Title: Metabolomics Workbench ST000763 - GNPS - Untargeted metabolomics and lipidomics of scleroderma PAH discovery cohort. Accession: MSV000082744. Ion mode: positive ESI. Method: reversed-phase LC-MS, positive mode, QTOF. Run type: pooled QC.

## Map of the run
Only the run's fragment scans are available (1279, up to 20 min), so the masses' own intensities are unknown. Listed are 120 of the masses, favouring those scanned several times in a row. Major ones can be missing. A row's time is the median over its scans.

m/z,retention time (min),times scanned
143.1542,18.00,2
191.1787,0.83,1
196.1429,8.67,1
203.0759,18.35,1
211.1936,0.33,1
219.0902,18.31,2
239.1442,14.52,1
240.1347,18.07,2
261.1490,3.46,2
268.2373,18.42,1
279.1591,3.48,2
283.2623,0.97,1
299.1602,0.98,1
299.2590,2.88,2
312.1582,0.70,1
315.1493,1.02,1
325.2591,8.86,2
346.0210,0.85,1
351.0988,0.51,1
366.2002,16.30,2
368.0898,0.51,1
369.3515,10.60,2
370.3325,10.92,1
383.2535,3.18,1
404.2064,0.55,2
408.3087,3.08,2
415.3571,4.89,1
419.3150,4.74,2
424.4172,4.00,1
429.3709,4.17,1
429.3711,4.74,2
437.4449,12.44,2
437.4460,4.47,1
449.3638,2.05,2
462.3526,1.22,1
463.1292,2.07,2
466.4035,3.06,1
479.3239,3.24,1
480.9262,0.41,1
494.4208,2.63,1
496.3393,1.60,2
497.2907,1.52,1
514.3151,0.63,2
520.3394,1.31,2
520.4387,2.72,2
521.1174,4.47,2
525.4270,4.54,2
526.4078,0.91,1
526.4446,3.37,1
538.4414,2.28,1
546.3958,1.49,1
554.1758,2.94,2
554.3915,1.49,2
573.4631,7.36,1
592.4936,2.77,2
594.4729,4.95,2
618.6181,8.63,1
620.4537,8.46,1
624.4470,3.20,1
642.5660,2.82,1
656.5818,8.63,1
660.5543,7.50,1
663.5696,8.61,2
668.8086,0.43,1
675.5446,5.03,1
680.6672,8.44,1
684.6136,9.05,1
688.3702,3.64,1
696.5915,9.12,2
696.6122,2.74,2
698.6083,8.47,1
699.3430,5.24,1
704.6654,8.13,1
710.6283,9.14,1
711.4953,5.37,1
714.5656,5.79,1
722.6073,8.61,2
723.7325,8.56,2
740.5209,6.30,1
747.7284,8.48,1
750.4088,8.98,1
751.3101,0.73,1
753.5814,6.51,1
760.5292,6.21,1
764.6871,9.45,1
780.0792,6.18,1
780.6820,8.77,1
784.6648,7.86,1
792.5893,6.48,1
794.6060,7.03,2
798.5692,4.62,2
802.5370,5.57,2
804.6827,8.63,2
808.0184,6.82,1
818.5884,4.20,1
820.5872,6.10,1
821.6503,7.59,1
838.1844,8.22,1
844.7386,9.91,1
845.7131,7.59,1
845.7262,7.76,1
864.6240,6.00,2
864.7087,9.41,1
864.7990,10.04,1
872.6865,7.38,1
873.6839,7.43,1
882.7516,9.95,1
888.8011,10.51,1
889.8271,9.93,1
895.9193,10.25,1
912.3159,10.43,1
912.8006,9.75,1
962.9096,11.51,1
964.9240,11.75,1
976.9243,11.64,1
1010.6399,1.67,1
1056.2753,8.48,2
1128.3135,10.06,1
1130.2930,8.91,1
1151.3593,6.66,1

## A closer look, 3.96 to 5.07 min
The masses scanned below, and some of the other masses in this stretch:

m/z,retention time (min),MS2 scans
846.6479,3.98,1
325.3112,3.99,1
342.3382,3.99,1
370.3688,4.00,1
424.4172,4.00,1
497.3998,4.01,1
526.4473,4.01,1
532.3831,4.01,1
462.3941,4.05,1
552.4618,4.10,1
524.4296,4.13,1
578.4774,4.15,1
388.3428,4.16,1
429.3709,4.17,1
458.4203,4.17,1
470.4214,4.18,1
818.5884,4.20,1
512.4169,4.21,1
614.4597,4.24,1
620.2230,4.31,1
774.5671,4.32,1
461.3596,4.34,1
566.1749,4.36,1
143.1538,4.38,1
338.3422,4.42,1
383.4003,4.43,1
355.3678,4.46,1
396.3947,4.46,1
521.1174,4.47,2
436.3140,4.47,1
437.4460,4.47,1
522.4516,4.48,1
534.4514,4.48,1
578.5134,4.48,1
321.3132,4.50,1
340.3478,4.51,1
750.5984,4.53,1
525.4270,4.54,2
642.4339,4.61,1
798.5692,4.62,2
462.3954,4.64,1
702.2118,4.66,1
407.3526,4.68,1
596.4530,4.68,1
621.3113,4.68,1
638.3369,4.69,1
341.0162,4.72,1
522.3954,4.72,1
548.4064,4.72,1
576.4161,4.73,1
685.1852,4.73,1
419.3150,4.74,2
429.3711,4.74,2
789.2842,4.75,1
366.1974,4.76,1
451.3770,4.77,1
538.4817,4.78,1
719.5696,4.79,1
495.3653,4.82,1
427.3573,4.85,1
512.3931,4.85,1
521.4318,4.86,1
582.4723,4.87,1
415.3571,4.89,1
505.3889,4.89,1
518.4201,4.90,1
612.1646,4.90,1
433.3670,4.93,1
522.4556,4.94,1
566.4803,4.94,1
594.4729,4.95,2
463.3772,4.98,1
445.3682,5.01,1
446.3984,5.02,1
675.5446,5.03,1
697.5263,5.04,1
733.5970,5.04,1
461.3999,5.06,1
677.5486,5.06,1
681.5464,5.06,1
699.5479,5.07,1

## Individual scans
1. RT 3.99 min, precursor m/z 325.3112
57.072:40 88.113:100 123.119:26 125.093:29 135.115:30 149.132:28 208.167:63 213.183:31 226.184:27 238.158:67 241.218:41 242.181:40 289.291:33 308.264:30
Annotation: Losses from the precursor: 2 H2O to 289.291.

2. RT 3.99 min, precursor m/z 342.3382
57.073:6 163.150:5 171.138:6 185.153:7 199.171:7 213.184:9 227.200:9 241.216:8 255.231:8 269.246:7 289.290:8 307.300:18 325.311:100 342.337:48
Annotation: Ion formula C21H44NO2+; adduct and structure open. A better scan would help confirm this.
Possible structures for C21H40O2 [M+NH4]+ (probability): 10-[(1R,2S)-2-octylcyclopropyl]decanoic acid, CCCCCCCCC1CC1CCCCCCCCCC(=O)O, p=9%; something else, p=91%
Annotated peaks: 342.337 precursor; 325.311 C21H41O2+ loss of NH3; 307.300 C21H39O+ loss of H2O + NH3; 289.290 C21H37+ loss of 2 H2O + NH3; 269.246 C17H33O2+ loss of C4H11N; 255.231 C16H31O2+ loss of C5H13N; 241.216 C15H29O2+ loss of C6H15N; 227.200 C14H27O2+ loss of C7H17N; 213.184 C13H25O2+ loss of C8H19N; 185.153 C11H21O2+ loss of C10H23N; 171.138 C10H19O2+ loss of C11H25N

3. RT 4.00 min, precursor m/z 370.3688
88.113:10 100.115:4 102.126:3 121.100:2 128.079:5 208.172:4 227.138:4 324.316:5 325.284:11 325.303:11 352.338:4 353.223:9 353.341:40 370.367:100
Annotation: Tentative composition C23H48NO2+.

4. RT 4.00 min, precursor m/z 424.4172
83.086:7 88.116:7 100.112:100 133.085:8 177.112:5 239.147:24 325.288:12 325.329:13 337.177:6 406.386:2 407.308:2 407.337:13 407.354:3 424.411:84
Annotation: Small ions: 100.112 C6H14N+, 83.086 C6H11+.

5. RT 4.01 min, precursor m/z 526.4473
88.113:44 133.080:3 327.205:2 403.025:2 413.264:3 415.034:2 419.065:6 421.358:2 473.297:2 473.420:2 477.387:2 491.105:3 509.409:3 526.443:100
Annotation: Ranked ion formulas (unconfirmed): C31H60NO5+ 0.40. Small ions: 88.113 C5H14N+.

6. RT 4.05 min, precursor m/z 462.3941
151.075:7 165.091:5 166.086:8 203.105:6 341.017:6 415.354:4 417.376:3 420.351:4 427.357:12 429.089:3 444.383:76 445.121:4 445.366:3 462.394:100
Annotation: Tentative composition C29H52NO3+.
Annotated peaks: 462.394 precursor; 445.366 C29H49O3+ loss of NH3; 444.383 C29H50NO2+ loss of H2O; 427.357 C29H47O2+ loss of H2O + NH3; 166.086 C9H12NO2+; 165.091 C10H13O2+; 151.075 C9H11O2+

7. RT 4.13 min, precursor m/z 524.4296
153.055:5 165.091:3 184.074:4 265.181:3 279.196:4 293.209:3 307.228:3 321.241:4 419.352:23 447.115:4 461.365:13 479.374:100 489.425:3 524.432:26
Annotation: Ranked ion formulas (unconfirmed): C31H58NO5+ 0.75. Assuming C31H58NO5+: fragment formulas: 479.374 C29H51O5+, 461.365 C29H49O4+, 419.352 C27H47O3+, 279.196 C17H27O3+, 153.055 C8H9O3+. Losses from the precursor: C2H7N to 479.374.

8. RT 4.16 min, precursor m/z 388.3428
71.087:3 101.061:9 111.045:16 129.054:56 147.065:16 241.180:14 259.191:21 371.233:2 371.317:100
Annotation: Likely Di(2-ethylhexyl) adipate, CCCCC(CC)COC(=O)CCCCC(=O)OCC(CC)CCCC (C22H42O4, [M+NH4]+).
Possible structures for C22H42O4 [M+NH4]+ (probability): Di(2-ethylhexyl) adipate, CCCCC(CC)COC(=O)CCCCC(=O)OCC(CC)CCCC, p=85%; Dioctyl adipate, CCCCCCCCOC(=O)CCCCC(=O)OCCCCCCCC, p=7%; something else, p=8%
Annotated peaks: 371.317 C22H43O4+ loss of NH3; 259.191 C14H27O4+ loss of C8H19N; 147.065 C6H11O4+; 129.054 C6H9O3+; 111.045 C6H7O2+; 101.061 C5H9O2+

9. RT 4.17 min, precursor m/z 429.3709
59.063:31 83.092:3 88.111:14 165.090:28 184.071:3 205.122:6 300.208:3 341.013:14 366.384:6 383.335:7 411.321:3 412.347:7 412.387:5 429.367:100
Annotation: Tentative composition C24H49N2O4+. Another ion of the same compound would help confirm this.

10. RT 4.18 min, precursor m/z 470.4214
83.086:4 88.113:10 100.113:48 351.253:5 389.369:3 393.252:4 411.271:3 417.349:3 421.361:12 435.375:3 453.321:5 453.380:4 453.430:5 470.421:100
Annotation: Tentative composition C28H56NO4+.
Annotated peaks: 470.421 precursor; 100.113 C6H14N+; 83.086 C6H11+

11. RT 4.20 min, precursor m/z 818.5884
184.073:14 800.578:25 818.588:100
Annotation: Tentative composition C44H85NO10P+.
Annotated peaks: 818.588 precursor; 800.578 C44H83NO9P+ loss of H2O; 184.073 C5H15NO4P+

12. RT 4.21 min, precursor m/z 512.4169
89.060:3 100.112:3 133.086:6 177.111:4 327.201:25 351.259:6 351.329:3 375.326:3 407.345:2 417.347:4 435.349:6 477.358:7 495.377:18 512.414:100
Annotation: Tentative composition C26H58NO8+.

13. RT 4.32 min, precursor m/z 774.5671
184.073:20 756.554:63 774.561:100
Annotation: Likely the lipid PC 34:2;O (C42H80NO9P, [M+H]+).
Annotated peaks: 774.561 precursor; 756.554 C42H79NO8P+ loss of H2O; 184.073 C5H15NO4P+

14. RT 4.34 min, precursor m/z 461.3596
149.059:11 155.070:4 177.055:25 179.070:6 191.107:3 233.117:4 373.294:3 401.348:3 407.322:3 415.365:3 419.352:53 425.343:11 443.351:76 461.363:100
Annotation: Likely formula C29H48O4 ([M+H]+, ion C29H49O4+).
Possible structures for C29H48O4 [M+H]+ (probability): Cc1c(O)c(C)c(C(=O)O)c2c1CCC(C)(CCCC(C)CCCC(C)CCCC(C)C)O2, p=6%; Cc1c(C)c2c(c(C(=O)O)c1O)CCC(C)(CCCC(C)CCCC(C)CCCC(C)C)O2, p=5%; something else, p=89%
Annotated peaks: 461.363 precursor; 443.351 C29H47O3+ loss of H2O; 425.343 C29H45O2+ loss of 2 H2O; 419.352 C27H47O3+ loss of C2H2O; 233.117 C14H17O3+; 179.070 C10H11O3+; 177.055 C10H9O3+; 155.070 C8H11O3+; 149.059 C9H9O2+

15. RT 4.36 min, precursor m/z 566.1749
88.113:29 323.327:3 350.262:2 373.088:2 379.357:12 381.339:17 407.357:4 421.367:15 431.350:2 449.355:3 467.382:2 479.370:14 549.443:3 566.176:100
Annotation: Unassigned.

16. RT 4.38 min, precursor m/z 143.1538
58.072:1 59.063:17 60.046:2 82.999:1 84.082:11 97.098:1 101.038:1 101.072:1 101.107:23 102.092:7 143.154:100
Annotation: Tentative composition C8H19N2+. This spectrum alone may not be enough to confirm it.

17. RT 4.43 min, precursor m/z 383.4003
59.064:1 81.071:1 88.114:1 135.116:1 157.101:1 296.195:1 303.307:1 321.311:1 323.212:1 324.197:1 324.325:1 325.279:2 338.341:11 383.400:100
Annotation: Ranked ion formulas (unconfirmed): C24H51N2O+ 0.11. Small ions: 157.101 C12H13+.

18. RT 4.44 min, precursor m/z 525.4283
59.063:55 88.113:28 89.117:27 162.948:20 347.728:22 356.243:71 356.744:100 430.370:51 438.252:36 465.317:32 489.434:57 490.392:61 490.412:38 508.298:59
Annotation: Losses from the precursor: H2O + NH3 to 490.392. Small ions: 88.113 C5H14N+.

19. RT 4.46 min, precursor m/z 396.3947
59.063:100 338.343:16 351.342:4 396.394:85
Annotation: Tentative composition C24H50N3O+. Another ion of the same compound would help confirm this.

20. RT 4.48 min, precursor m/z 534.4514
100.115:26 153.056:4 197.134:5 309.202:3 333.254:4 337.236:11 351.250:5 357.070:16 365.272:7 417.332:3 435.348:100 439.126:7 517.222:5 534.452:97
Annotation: Ranked ion formulas (unconfirmed): C33H60NO4+ 0.31.

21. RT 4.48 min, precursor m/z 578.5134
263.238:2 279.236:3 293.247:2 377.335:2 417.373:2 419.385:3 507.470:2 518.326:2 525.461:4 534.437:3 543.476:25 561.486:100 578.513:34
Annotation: Likely formula C36H64O4 ([M+NH4]+, ion C36H68NO4+).
Annotated peaks: 578.513 precursor; 561.486 C36H65O4+ loss of NH3; 543.476 C36H63O3+ loss of H2O + NH3

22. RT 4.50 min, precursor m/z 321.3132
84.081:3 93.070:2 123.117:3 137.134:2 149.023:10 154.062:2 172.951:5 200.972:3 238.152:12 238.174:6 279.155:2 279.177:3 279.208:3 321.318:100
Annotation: Small ions: 123.117 C9H15+, 93.070 C7H9+, 84.081 C5H10N+. Often a marker: 84.081 (lysine or pipecolate immonium); isomers are possible.

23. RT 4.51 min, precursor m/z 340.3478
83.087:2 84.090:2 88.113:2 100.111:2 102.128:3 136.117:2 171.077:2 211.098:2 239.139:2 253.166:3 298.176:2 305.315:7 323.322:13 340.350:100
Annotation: Losses from the precursor: NH3 to 323.322. Small ions: 102.128 C6H16N+, 88.113 C5H14N+.

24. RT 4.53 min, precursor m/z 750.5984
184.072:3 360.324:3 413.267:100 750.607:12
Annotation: Ranked ion formulas (unconfirmed): C41H85NO8P+ 0.48.

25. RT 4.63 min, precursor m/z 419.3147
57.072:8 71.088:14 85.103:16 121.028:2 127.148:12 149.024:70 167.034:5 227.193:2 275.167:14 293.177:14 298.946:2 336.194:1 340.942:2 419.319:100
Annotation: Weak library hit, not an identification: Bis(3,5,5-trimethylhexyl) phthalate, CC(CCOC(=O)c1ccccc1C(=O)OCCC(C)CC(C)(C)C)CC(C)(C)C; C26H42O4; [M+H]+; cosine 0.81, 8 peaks. Ranked ion formulas (unconfirmed): C26H43O4+ 0.17. Small ions: 127.148 C9H19+.

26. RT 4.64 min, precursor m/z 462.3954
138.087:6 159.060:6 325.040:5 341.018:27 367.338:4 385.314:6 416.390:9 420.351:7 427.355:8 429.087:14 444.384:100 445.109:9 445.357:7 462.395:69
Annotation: Ranked ion formulas (unconfirmed): C29H52NO3+ 0.91. Top candidate: [M+H]+ of C29H51NO3. Assuming C29H52NO3+: fragment formulas: 444.384 C29H50NO2+, 416.390 C28H50NO+, 367.338 C27H43+. Losses from the precursor: H2O to 444.384.

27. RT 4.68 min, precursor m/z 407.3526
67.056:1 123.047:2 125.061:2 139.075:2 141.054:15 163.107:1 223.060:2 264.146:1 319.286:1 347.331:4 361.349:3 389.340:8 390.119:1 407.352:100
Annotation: Tentative composition C26H47O3+.
Annotated peaks: 407.352 precursor; 389.340 C26H45O2+ loss of H2O; 347.331 C24H43O+ loss of C2H4O2; 141.054 C7H9O3+; 139.075 C8H11O2+

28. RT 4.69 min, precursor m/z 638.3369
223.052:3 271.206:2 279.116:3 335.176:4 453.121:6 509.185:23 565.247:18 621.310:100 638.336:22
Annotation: Tentative composition C33H54NO7P2+.
Possible structures for C33H50O7P2 [M+NH4]+ (probability): CC(C)(C)c1ccc(OP2OCC3(CO2)COP(=O)(Oc2ccc(C(C)(C)C)cc2C(C)(C)C)OC3)c(C(C)(C)C)c1, p=39%; something else, p=61%
Annotated peaks: 638.336 precursor; 621.310 C33H51O7P2+ loss of NH3; 565.247 C29H43O7P2+ loss of C4H11N; 509.185 C25H35O7P2+ loss of C8H19N; 453.121 C21H27O7P2+ loss of C12H27N

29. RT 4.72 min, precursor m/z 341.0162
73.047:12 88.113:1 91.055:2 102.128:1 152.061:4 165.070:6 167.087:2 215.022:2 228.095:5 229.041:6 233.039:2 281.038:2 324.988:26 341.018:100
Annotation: Small ions: 102.128 C6H16N+, 91.055 C7H7+.

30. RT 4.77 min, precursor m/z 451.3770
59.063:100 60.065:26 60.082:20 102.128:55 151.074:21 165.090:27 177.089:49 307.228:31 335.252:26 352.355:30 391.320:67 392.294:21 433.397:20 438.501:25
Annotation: Small ions: 102.128 C6H16N+.

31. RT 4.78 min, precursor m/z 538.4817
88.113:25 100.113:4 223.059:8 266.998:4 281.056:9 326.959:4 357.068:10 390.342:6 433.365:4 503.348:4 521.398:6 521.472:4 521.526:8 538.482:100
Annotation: Small ions: 88.113 C5H14N+.

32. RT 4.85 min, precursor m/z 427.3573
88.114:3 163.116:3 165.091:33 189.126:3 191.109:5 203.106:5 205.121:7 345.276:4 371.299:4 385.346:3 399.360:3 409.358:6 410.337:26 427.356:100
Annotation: Tentative composition C29H47O2+. A better scan would help confirm this.

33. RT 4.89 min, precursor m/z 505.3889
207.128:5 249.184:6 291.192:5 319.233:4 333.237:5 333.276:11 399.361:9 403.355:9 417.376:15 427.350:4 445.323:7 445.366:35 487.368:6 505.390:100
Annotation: Tentative composition C31H53O5+.

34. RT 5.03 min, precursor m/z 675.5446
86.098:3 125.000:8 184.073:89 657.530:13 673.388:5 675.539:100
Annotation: SM 32:1;O2, C37H75N2O6P, [M+H]+; sphingomyelin by its class-specific fragments.
Annotated peaks: 675.539 precursor; 657.530 C37H74N2O5P+ loss of H2O; 184.073 C5H15NO4P+; 125.000 C2H6O4P+

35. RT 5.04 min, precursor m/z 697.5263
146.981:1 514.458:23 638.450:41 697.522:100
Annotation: Elutes with scan 34, and the two masses fit one molecule, C37H75N2O6P, as [M+H]+ there and [M+Na]+ here. Without that clue: Ranked ion formulas (unconfirmed): C37H75N2NaO6P+ 0.15.

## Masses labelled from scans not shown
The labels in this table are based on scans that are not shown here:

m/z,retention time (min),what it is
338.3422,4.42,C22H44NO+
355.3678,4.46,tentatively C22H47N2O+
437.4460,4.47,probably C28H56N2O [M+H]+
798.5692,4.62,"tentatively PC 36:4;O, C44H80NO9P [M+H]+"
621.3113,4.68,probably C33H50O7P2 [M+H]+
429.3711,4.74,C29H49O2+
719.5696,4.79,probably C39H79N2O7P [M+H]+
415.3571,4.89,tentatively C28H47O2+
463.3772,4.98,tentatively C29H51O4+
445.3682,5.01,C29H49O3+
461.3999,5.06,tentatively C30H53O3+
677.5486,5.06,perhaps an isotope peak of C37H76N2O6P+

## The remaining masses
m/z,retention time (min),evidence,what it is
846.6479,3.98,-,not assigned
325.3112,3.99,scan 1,not assigned
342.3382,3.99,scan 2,probably C21H44NO2+
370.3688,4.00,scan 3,tentatively C23H48NO2+
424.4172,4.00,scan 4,not assigned
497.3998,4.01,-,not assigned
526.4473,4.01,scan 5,not assigned
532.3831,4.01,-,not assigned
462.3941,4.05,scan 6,tentatively C29H52NO3+
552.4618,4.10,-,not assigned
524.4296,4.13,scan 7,not assigned
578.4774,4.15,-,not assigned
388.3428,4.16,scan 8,"likely Di(2-ethylhexyl) adipate, C22H42O4 [M+NH4]+, usually a lab contaminant"
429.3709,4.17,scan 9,tentatively C24H49N2O4+
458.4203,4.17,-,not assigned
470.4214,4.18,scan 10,tentatively C28H56NO4+
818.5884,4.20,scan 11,tentatively C44H85NO10P+
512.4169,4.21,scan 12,tentatively C26H58NO8+
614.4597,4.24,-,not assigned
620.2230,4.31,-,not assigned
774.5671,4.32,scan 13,"likely PC 34:2;O, C42H80NO9P [M+H]+"
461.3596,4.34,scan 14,probably C29H48O4 [M+H]+
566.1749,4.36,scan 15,not assigned
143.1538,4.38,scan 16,tentatively C8H19N2+
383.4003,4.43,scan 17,not assigned
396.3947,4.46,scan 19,tentatively C24H50N3O+
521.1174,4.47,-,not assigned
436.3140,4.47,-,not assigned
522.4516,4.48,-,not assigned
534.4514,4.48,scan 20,not assigned
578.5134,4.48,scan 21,probably C36H64O4 [M+NH4]+
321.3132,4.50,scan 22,not assigned
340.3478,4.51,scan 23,not assigned
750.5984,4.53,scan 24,not assigned
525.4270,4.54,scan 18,not assigned
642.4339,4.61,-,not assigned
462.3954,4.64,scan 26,not assigned
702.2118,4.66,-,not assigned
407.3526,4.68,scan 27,tentatively C26H47O3+
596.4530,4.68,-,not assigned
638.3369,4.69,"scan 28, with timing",probably [M+NH4]+ of the molecule that gives 621.3113 (C33H50O7P2)
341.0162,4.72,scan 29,not assigned
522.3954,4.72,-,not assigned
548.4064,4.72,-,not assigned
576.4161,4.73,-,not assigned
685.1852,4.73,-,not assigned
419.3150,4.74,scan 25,not assigned
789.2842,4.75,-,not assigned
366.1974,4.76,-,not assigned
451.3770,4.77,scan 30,not assigned
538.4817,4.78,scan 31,not assigned
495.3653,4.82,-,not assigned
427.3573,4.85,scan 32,tentatively C29H47O2+
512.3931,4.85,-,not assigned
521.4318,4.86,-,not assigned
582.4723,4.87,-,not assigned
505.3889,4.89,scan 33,tentatively C31H53O5+
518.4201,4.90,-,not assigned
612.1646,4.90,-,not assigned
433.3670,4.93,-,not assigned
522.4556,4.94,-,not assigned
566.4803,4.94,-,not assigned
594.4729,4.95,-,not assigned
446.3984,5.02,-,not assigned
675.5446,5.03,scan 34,"SM 32:1;O2, C37H75N2O6P [M+H]+"
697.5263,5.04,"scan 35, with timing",probably [M+Na]+ of the molecule that gives 675.5446 (SM 32:1;O2)
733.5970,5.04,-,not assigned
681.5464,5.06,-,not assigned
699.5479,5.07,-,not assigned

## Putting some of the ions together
- At 4.68 min, 2 masses probably come from one molecule, C33H50O7P2: 621.3113 [M+H]+ and 638.3369 [M+NH4]+.
- At 5.03 min, 2 masses probably come from one molecule, SM 32:1;O2 (C37H75N2O6P): 675.5446 [M+H]+ and 697.5263 [M+Na]+.